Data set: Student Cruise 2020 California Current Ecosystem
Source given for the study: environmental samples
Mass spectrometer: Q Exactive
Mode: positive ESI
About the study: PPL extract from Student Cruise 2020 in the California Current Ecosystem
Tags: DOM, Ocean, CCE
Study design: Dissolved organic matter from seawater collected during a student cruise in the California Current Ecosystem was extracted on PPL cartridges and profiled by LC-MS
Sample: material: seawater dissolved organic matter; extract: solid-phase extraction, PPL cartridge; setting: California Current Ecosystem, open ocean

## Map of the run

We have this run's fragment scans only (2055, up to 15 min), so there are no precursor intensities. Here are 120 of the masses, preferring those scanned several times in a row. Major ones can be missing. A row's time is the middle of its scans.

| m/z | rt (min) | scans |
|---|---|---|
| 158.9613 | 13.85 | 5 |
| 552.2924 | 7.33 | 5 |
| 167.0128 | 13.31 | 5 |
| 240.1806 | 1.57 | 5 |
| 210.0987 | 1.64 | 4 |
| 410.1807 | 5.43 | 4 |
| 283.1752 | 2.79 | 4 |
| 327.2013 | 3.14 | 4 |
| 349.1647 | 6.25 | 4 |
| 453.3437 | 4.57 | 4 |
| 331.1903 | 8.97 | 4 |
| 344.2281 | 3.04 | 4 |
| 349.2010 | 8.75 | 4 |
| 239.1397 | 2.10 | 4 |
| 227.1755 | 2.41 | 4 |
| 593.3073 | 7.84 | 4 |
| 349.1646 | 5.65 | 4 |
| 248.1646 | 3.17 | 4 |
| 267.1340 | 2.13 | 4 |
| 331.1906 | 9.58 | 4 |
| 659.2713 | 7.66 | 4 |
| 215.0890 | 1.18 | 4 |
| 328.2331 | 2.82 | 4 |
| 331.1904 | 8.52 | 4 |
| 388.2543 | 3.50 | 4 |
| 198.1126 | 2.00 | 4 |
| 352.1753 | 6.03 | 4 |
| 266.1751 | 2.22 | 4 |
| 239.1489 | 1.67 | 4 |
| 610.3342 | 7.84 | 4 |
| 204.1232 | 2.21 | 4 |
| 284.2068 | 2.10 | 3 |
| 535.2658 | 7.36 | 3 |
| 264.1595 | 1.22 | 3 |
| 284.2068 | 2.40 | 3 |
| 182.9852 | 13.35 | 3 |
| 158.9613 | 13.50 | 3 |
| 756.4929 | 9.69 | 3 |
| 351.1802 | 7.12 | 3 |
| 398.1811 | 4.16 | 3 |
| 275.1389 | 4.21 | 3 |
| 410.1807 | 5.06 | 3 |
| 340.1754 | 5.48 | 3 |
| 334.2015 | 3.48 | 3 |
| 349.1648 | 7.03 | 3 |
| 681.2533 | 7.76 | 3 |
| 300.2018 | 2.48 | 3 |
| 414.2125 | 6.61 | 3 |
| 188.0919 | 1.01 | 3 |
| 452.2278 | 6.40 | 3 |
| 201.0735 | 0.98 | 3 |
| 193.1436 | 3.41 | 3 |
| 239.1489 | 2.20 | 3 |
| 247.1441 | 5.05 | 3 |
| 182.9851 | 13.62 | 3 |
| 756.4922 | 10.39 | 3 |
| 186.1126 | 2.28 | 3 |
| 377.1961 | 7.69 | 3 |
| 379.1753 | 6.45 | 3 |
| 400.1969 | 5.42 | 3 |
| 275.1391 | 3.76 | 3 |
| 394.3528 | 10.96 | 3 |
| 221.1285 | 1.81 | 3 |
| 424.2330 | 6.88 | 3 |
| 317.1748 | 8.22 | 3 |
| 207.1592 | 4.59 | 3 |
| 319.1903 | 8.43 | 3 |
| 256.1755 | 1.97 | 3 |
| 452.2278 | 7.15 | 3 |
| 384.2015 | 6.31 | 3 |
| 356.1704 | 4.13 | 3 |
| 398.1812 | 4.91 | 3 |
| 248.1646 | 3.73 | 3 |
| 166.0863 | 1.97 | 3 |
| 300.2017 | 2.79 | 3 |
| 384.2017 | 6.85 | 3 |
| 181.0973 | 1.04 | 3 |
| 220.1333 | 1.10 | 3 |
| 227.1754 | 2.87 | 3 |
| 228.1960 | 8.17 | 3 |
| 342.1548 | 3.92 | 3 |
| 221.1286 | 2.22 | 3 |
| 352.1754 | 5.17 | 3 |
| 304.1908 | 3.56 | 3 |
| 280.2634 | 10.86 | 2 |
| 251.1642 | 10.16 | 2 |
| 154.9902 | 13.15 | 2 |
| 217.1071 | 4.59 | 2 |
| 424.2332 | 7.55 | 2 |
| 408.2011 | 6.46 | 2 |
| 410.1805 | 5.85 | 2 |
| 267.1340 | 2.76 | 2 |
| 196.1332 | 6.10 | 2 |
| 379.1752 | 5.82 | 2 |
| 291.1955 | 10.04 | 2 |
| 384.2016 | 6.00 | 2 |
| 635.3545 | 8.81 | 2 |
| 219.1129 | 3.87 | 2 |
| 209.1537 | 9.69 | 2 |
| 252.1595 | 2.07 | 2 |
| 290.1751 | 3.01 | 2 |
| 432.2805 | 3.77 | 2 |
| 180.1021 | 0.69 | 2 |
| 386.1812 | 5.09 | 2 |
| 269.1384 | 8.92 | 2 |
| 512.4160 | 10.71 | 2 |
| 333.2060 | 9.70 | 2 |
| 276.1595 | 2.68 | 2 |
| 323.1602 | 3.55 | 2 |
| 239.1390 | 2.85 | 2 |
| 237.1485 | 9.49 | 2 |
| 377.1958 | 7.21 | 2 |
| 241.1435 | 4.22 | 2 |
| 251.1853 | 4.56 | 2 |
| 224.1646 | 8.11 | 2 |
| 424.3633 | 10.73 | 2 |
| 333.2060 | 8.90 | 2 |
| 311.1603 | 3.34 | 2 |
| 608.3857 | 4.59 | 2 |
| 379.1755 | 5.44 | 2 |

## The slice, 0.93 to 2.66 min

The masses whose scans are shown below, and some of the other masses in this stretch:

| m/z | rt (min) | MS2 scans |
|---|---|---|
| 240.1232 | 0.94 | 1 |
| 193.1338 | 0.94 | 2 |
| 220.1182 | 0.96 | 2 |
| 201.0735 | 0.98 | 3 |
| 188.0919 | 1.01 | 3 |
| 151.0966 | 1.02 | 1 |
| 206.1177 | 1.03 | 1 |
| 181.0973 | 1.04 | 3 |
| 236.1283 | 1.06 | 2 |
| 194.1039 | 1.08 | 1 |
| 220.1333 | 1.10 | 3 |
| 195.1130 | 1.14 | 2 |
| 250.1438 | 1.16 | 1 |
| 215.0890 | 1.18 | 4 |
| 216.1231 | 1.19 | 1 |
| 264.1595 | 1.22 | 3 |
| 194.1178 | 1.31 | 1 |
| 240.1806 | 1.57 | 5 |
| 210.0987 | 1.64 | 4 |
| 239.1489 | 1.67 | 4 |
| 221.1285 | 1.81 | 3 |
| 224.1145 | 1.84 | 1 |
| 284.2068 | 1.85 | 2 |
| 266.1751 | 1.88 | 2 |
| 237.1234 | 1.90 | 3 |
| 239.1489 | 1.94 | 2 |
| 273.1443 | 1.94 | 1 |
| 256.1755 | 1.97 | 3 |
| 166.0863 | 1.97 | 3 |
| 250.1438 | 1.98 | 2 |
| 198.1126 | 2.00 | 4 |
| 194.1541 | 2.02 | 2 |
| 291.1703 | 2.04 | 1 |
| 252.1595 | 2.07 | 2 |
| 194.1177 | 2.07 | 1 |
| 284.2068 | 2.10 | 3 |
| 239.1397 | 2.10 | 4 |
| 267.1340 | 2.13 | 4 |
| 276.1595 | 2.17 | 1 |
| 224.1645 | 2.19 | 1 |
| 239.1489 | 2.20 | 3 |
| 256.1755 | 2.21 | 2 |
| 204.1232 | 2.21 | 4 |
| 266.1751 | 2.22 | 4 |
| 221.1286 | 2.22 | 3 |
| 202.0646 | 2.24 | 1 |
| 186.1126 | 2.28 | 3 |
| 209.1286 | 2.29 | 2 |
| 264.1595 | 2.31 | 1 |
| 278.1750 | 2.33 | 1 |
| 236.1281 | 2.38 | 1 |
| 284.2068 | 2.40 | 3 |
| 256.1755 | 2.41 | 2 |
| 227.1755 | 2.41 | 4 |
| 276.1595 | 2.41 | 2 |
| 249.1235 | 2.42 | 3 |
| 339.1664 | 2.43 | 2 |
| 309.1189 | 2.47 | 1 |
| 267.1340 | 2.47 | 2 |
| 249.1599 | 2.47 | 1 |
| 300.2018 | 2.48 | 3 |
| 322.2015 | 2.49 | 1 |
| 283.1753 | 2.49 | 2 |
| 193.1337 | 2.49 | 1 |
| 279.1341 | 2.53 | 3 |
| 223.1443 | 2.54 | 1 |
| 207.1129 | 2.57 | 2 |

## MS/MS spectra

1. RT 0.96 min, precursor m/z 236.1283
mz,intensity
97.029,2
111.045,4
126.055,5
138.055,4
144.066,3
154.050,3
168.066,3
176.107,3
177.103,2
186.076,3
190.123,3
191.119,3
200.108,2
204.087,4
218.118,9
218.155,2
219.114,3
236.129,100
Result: The ion is C13H18NO3+. (p = 0.98).
Peak formulas, by exact mass:
- 97.029: C5H5O2+
- 111.045: C6H7O2+
- 126.055: C6H8NO2+
- 138.055: C7H8NO2+ (C6H10O lost)
- 144.066: C6H10NO3+ (C7H8 lost)
- 154.050: C7H8NO3+ (C6H10 lost)
- 168.066: C8H10NO3+ (C5H8 lost)
- 176.107: C11H14NO+ (C2H4O2 lost)
- 190.123: C12H16NO+ (CH2O2 lost)
- 200.108: C13H14NO+ (2 H2O lost)
- 218.118: C13H16NO2+ (H2O lost)
- 236.129: C13H18NO3+ (precursor)

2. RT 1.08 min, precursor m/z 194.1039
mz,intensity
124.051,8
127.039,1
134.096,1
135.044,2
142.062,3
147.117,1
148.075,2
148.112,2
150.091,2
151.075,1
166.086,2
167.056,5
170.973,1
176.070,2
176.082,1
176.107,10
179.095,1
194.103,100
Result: The ion is C8H12N5O+. A better scan would help confirm this.

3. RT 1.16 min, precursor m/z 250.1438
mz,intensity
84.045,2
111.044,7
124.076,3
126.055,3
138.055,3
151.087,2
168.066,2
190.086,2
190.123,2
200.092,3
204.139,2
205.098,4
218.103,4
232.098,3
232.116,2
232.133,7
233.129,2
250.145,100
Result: Best ion formula, uncertain: C14H20NO3+. (p = 0.82).
Peak formulas, by exact mass:
- 84.045: C4H6NO+
- 111.044: C6H7O2+
- 124.076: C7H10NO+
- 126.055: C6H8NO2+
- 138.055: C7H8NO2+
- 168.066: C8H10NO3+ (C6H10 lost)
- 190.086: C11H12NO2+ (C3H8O lost)
- 190.123: C12H16NO+ (C2H4O2 lost)
- 204.139: C13H18NO+ (CH2O2 lost)
- 232.133: C14H18NO2+ (H2O lost)
- 250.145: C14H20NO3+ (precursor)

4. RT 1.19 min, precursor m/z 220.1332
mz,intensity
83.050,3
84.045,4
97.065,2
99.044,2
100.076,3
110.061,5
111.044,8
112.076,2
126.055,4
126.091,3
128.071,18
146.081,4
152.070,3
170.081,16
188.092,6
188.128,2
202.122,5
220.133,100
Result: Likely formula C13H17NO2 ([M+H]+, ion C13H18NO2+). (p = 0.77).
Peak formulas, by exact mass:
- 83.050: C5H7O+
- 84.045: C4H6NO+
- 97.065: C6H9O+
- 99.044: C5H7O2+
- 100.076: C5H10NO+
- 110.061: C6H8NO+
- 111.044: C6H7O2+
- 112.076: C6H10NO+
- 126.055: C6H8NO2+ (C7H10 lost)
- 126.091: C7H12NO+ (C6H6O lost)
- 128.071: C6H10NO2+ (C7H8 lost)
- 152.070: C8H10NO2+ (C5H8 lost)
- 220.133: C13H18NO2+ (precursor)

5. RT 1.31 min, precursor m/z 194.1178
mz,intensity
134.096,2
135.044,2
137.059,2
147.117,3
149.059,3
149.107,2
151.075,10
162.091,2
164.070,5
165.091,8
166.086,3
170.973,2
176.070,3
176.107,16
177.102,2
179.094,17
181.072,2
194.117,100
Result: Likely formula C11H15NO2 ([M+H]+, ion C11H16NO2+). (p = 0.83).
Peak formulas, by exact mass:
- 134.096: C9H12N+ (C2H4O2 lost)
- 135.044: C8H7O2+ (C3H9N lost)
- 151.075: C9H11O2+ (C2H5N lost)
- 162.091: C10H12NO+ (CH4O lost)
- 164.070: C9H10NO2+ (C2H6 lost)
- 165.091: C10H13O2+ (CH3N lost)
- 176.107: C11H14NO+ (H2O lost)
- 179.094: C10H13NO2+•
- 194.117: C11H16NO2+ (precursor)

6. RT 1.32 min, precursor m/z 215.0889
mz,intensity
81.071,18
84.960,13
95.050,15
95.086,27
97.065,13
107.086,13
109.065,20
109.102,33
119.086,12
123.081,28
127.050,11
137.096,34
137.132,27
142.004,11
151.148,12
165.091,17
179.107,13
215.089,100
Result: Likely formula C8H16O5 ([M+Na]+, ion C8H16NaO5+). A better scan would help confirm this. (p = 0.79).
Peak formulas, by exact mass:
- 81.071: C6H9+
- 95.050: C6H7O+
- 95.086: C7H11+
- 97.065: C6H9O+
- 107.086: C8H11+
- 109.065: C7H9O+
- 215.089: C8H16NaO5+ (precursor)

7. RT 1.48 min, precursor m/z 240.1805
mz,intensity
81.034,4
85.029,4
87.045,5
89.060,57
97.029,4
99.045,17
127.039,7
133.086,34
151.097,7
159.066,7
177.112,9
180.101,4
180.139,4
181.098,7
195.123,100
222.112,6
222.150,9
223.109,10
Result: Likely formula C10H22O5 ([M+NH4]+, ion C10H26NO5+). A better scan would help confirm this. (p = 0.85).
Peak formulas, by exact mass:
- 85.029: C4H5O2+
- 87.045: C4H7O2+
- 89.060: C4H9O2+
- 97.029: C5H5O2+
- 99.045: C5H7O2+
- 151.097: C6H15O4+ (C4H11NO lost)
- 177.112: C8H17O4+
- 195.123: C8H19O5+ (C2H7N lost)

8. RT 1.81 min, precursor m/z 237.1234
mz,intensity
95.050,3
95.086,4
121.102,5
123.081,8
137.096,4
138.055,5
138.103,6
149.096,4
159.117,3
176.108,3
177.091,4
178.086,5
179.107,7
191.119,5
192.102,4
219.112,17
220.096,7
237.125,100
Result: The ion is C12H17N2O3+. (p = 1.00).
Peak formulas, by exact mass:
- 95.050: C6H7O+
- 95.086: C7H11+
- 137.096: C9H13O+
- 138.055: C7H8NO2+ (C5H9NO lost)
- 149.096: C10H13O+ (C2H4N2O2 lost)
- 176.108: C11H14NO+ (CH3NO2 lost)
- 177.091: C11H13O2+ (CH4N2O lost)
- 178.086: C10H12NO2+ (C2H5NO lost)
- 179.107: C11H15O2+ (CH2N2O lost)
- 191.119: C11H15N2O+ (CH2O2 lost)
- 192.102: C11H14NO2+ (CH3NO lost)
- 237.125: C12H17N2O3+ (precursor)

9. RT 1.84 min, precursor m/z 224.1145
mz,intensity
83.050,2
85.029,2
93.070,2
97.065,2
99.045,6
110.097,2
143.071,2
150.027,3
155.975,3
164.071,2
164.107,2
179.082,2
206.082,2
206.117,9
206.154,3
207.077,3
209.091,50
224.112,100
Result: Not annotated.

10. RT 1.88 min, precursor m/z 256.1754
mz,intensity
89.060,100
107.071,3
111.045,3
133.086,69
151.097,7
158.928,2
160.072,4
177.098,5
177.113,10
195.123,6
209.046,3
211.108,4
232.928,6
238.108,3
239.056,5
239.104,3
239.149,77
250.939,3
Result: Likely pentaethylene glycol, OCCOCCOCCOCCOCCO (C10H22O6, [M+NH4]+). (p = 0.90). Likely class: Organooxygen compounds.
Peak formulas, by exact mass:
- 89.060: C4H9O2+ (piece *CCOCCO)
- 151.097: C6H15O4+ (piece *OCCOCCOCCO)
- 177.113: C8H17O4+ (piece *CCOCCOCCOCCO)
- 195.123: C8H19O5+ (piece *OCCOCCOCCOCCO)
- 239.149: C10H23O6+ (NH3 lost)
Candidates for C10H22O6 [M+NH4]+, with the chance of each:
- pentaethylene glycol, OCCOCCOCCOCCOCCO: 90%
- other: 10%

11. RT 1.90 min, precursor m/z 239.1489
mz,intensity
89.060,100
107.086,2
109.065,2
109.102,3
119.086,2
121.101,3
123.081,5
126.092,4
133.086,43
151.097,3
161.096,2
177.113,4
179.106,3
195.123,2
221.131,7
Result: Elutes with scan 10, and together they fit one molecule, C10H22O6, as [M+NH4]+ there and [M+H]+ here. Likely pentaethylene glycol, OCCOCCOCCOCCOCCO (C10H22O6, [M+H]+). (p = 0.86).
Peak formulas, by exact mass:
- 89.060: C4H9O2+ (piece *CCOCCO)
Candidates for C10H22O6 [M+H]+, with the chance of each:
- pentaethylene glycol, OCCOCCOCCOCCOCCO: 86%
- other: 14%

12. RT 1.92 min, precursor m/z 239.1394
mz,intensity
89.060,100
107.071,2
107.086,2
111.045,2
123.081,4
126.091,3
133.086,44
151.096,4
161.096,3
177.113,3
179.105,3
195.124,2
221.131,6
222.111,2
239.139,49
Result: Likely formula C12H18N2O3 ([M+H]+, ion C12H19N2O3+). (p = 0.84).
Candidates for C12H18N2O3 [M+H]+, with the chance of each:
- Secobarbital, C=CCC1(C(C)CCC)C(O)=NC(=O)N=C1O: 15%
- other: 85%

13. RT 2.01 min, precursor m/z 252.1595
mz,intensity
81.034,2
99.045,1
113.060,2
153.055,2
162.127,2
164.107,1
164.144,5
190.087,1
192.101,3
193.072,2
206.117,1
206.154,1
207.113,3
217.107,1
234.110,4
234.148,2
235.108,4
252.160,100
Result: The ion is C14H22NO3+.

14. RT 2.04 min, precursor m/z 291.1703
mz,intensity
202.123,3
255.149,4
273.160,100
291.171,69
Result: [M+H]+ of C16H22N2O3; a weak lead is Procaterol, CCC(NC(C)C)C(O)c1ccc(O)c2nc(O)ccc12 or something close to it. (p = 0.63).
Peak formulas, by exact mass:
- 273.160: C16H21N2O2+ (H2O lost)
- 291.171: C16H23N2O3+ (precursor)
Candidates for C16H22N2O3 [M+H]+, with the chance of each:
- Procaterol, CCC(NC(C)C)C(O)c1ccc(O)c2nc(O)ccc12: 39%
- CC1CC23NC4CCN2C(=O)CCC32C(CC(=O)C42)C1O (in silico): 3%
- other: 58%

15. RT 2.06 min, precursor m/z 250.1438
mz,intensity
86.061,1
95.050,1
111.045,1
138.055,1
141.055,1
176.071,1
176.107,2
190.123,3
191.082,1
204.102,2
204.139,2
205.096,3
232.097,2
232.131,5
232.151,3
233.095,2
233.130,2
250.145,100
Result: The ion is C14H20NO3+. (p = 0.90).
Peak formulas, by exact mass:
- 86.061: C4H8NO+
- 95.050: C6H7O+
- 111.045: C6H7O2+
- 138.055: C7H8NO2+
- 141.055: C7H9O3+
- 176.071: C10H10NO2+ (C4H10O lost)
- 176.107: C11H14NO+ (C3H6O2 lost)
- 190.123: C12H16NO+ (C2H4O2 lost)
- 204.102: C12H14NO2+ (C2H6O lost)
- 204.139: C13H18NO+ (CH2O2 lost)
- 250.145: C14H20NO3+ (precursor)

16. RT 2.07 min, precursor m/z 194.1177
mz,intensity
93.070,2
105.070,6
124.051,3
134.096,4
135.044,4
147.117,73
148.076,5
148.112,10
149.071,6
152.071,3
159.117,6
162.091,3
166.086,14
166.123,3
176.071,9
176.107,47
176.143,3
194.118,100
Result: The ion is C11H16NO2+.

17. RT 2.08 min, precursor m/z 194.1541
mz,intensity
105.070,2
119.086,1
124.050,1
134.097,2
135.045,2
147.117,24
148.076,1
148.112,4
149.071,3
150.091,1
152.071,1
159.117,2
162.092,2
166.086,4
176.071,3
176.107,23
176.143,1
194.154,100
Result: Likely formula C12H19NO ([M+H]+, ion C12H20NO+).

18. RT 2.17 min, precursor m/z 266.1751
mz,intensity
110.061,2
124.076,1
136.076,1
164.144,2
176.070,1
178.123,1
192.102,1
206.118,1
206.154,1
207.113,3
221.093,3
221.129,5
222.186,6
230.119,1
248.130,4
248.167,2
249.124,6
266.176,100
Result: Best ion formula, uncertain: C15H24NO3+. (p = 0.75).
Peak formulas, by exact mass:
- 110.061: C6H8NO+
- 124.076: C7H10NO+
- 136.076: C8H10NO+
- 164.144: C11H18N+
- 178.123: C11H16NO+ (C4H8O2 lost)
- 192.102: C11H14NO2+ (C4H10O lost)
- 206.118: C12H16NO2+ (C3H8O lost)
- 206.154: C13H20NO+ (C2H4O2 lost)
- 222.186: C14H24NO+ (CO2 lost)
- 266.176: C15H24NO3+ (precursor)

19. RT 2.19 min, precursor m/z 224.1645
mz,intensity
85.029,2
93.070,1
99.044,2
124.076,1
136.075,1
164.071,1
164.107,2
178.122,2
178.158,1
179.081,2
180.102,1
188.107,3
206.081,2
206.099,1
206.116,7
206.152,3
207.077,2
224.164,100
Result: Best ion formula, uncertain: C13H22NO2+.

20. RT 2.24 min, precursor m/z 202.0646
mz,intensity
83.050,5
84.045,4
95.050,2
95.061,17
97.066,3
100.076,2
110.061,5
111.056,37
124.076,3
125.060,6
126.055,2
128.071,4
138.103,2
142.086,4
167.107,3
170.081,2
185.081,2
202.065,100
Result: Likely formula C7H11N3O2S ([M+H]+, ion C7H12N3O2S+). (p = 0.70).
Peak formulas, by exact mass:
- 83.050: C5H7O+
- 84.045: C4H6NO+
- 95.050: C6H7O+
- 95.061: C5H7N2+
- 100.076: C5H10NO+
- 110.061: C6H8NO+ (CH4N2OS lost)
- 111.056: C5H7N2O+ (C2H5NOS lost)
- 124.076: C7H10NO+ (H2N2OS lost)
- 126.055: C6H8NO2+ (CH4N2S lost)
- 128.071: C6H10NO2+ (CH2N2S lost)
- 138.103: C7H12N3+ (O2S lost)
- 142.086: C7H12NO2+ (N2S lost)
- 202.065: C7H12N3O2S+ (precursor)

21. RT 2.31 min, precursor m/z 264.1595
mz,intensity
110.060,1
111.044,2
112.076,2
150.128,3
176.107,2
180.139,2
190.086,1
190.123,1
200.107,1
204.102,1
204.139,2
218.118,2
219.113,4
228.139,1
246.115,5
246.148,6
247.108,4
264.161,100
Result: Likely formula C15H21NO3 ([M+H]+, ion C15H22NO3+). (p = 0.81).
Peak formulas, by exact mass:
- 110.060: C6H8NO+
- 111.044: C6H7O2+
- 112.076: C6H10NO+
- 150.128: C10H16N+
- 176.107: C11H14NO+ (C4H8O2 lost)
- 180.139: C11H18NO+ (C4H4O2 lost)
- 190.123: C12H16NO+ (C3H6O2 lost)
- 200.107: C13H14NO+
- 204.102: C12H14NO2+ (C3H8O lost)
- 204.139: C13H18NO+ (C2H4O2 lost)
- 218.118: C13H16NO2+ (C2H6O lost)
- 228.139: C15H18NO+ (2 H2O lost)
- 264.161: C15H22NO3+ (precursor)

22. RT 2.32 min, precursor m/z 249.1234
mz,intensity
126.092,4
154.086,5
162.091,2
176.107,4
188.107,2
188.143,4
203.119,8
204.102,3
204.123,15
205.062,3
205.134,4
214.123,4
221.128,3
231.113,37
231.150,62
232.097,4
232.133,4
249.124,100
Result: Best ion formula, uncertain: C13H17N2O3+.

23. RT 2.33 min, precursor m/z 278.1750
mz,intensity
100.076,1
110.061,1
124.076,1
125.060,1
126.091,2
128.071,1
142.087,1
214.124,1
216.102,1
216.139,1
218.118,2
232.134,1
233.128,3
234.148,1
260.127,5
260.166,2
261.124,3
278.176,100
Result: Best ion formula, uncertain: C16H24NO3+. (p = 0.88).
Peak formulas, by exact mass:
- 100.076: C5H10NO+
- 110.061: C6H8NO+
- 124.076: C7H10NO+
- 125.060: C7H9O2+
- 126.091: C7H12NO+
- 128.071: C6H10NO2+
- 142.087: C7H12NO2+
- 214.124: C14H16NO+
- 216.102: C13H14NO2+
- 216.139: C14H18NO+ (C2H6O2 lost)
- 218.118: C13H16NO2+ (C3H8O lost)
- 232.134: C14H18NO2+ (C2H6O lost)
- 260.166: C16H22NO2+ (H2O lost)
- 278.176: C16H24NO3+ (precursor)

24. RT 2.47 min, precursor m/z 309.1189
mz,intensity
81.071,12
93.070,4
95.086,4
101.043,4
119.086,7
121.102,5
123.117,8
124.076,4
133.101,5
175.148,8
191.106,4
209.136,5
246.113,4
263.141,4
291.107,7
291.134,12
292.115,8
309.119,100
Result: Small ions: 124.076 C7H10NO+, 95.086 C7H11+, 93.070 C7H9+, 81.071 C6H9+.

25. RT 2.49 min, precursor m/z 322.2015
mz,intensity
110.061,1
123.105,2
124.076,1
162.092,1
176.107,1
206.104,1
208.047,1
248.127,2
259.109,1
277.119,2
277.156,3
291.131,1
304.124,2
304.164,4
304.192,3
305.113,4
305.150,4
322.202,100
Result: Best ion formula, uncertain: C18H28NO4+.

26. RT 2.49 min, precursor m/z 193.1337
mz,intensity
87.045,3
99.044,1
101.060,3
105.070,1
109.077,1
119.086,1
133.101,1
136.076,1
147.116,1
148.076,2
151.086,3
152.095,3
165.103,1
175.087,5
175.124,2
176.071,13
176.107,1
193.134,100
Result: The ion is C11H17N2O+.

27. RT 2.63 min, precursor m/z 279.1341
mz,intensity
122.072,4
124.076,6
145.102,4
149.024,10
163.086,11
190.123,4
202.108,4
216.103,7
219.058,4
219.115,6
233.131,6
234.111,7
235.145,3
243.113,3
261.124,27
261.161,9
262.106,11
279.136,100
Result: The ion is C14H19N2O4+. (p = 0.91).
Peak formulas, by exact mass:
- 124.076: C7H10NO+
- 149.024: C8H5O3+
- 163.086: C9H11N2O+
- 190.123: C12H16NO+ (C2H3NO3 lost)
- 202.108: C9H16NO4+ (C5H3N lost)
- 216.103: C13H14NO2+ (CH5NO2 lost)
- 235.145: C13H19N2O2+ (CO2 lost)
- 243.113: C14H15N2O2+ (2 H2O lost)
- 261.124: C14H17N2O3+ (H2O lost)
- 279.136: C14H19N2O4+ (precursor)

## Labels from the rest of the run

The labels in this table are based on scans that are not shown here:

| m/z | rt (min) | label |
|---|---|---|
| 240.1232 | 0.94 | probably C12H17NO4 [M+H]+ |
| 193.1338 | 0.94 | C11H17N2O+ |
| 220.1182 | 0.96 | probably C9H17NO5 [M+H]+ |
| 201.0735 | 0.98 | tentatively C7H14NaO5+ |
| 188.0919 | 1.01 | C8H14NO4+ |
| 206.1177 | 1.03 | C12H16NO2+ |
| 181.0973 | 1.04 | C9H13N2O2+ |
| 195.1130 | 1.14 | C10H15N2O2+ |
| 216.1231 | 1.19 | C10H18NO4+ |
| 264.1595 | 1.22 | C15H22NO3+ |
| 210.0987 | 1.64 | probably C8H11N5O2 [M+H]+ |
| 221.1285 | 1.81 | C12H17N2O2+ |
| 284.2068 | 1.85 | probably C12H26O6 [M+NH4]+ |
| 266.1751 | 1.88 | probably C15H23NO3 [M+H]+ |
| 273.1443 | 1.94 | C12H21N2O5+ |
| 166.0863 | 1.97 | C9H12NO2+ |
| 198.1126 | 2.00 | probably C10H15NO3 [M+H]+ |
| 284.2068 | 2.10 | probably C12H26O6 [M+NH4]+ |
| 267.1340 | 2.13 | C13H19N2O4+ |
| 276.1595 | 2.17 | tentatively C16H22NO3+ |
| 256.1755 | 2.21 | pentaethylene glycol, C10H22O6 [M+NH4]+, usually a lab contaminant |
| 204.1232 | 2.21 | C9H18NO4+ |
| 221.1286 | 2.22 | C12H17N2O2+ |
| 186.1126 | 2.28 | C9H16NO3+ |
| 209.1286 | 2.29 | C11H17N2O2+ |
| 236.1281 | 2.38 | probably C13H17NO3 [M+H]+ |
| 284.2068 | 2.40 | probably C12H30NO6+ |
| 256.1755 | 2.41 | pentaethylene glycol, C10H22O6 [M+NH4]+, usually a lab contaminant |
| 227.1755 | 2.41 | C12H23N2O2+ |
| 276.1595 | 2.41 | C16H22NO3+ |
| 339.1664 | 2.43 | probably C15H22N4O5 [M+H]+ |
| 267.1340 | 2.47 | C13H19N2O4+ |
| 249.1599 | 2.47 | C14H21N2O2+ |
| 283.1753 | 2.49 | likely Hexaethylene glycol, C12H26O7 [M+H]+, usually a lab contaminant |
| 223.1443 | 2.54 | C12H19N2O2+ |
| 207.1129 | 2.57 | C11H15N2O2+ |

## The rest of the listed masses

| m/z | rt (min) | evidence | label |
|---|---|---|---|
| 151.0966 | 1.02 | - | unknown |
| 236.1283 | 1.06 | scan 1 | C13H18NO3+ |
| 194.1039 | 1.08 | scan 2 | probably C8H12N5O+ |
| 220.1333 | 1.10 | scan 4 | probably C13H17NO2 [M+H]+ |
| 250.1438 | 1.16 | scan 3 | tentatively C14H20NO3+ |
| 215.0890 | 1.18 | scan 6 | probably C8H16O5 [M+Na]+ |
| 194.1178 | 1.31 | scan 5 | probably C11H15NO2 [M+H]+ |
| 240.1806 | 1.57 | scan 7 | probably C10H22O5 [M+NH4]+ |
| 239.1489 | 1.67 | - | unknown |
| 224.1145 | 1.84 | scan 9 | unknown |
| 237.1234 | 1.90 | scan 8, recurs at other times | C12H17N2O3+ (perhaps background, or a peak's tail) |
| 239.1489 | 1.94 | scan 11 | likely pentaethylene glycol, C10H22O6 [M+H]+, usually a lab contaminant |
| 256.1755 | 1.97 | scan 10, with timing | probably [M+NH4]+ of the molecule that gives 239.1489 (likely pentaethylene glycol), usually a lab contaminant |
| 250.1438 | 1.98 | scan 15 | C14H20NO3+ |
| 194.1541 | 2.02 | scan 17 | probably C12H19NO [M+H]+ |
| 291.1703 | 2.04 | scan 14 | tentatively Procaterol or an isomer, C16H22N2O3 [M+H]+ |
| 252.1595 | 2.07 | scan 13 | probably C14H22NO3+ |
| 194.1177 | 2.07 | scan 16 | probably C11H16NO2+ |
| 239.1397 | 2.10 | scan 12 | probably C12H18N2O3 [M+H]+ |
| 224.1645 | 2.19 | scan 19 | tentatively C13H22NO2+ |
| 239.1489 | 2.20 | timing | probably [M+H]+ of the molecule that gives 256.1755 (pentaethylene glycol), usually a lab contaminant |
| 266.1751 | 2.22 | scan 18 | tentatively C15H24NO3+ |
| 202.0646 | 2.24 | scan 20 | probably C7H11N3O2S [M+H]+ |
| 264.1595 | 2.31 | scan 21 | probably C15H21NO3 [M+H]+ |
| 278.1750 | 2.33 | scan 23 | tentatively C16H24NO3+ |
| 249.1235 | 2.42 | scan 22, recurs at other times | tentatively C13H17N2O3+ (perhaps background, or a peak's tail) |
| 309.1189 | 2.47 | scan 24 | unknown |
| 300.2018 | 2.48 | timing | probably [M+NH4]+ of the molecule that gives 283.1753 (likely Hexaethylene glycol), usually a lab contaminant |
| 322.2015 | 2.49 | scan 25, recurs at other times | tentatively C18H28NO4+ (perhaps background, or a peak's tail) |
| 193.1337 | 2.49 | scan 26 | probably C11H17N2O+ |
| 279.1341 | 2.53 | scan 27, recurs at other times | C14H19N2O4+ (perhaps background, or a peak's tail) |

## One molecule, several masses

- At 1.94 min, 2 masses probably come from one molecule, likely pentaethylene glycol (C10H22O6), usually a lab contaminant: 239.1489 [M+H]+ and 256.1755 [M+NH4]+.
- At 2.21 min, 2 masses probably come from one molecule, pentaethylene glycol (C10H22O6), usually a lab contaminant: 256.1755 [M+NH4]+ and 239.1489 [M+H]+.
- At 2.49 min, 2 masses probably come from one molecule, likely Hexaethylene glycol (C12H26O7), usually a lab contaminant: 283.1753 [M+H]+ and 300.2018 [M+NH4]+.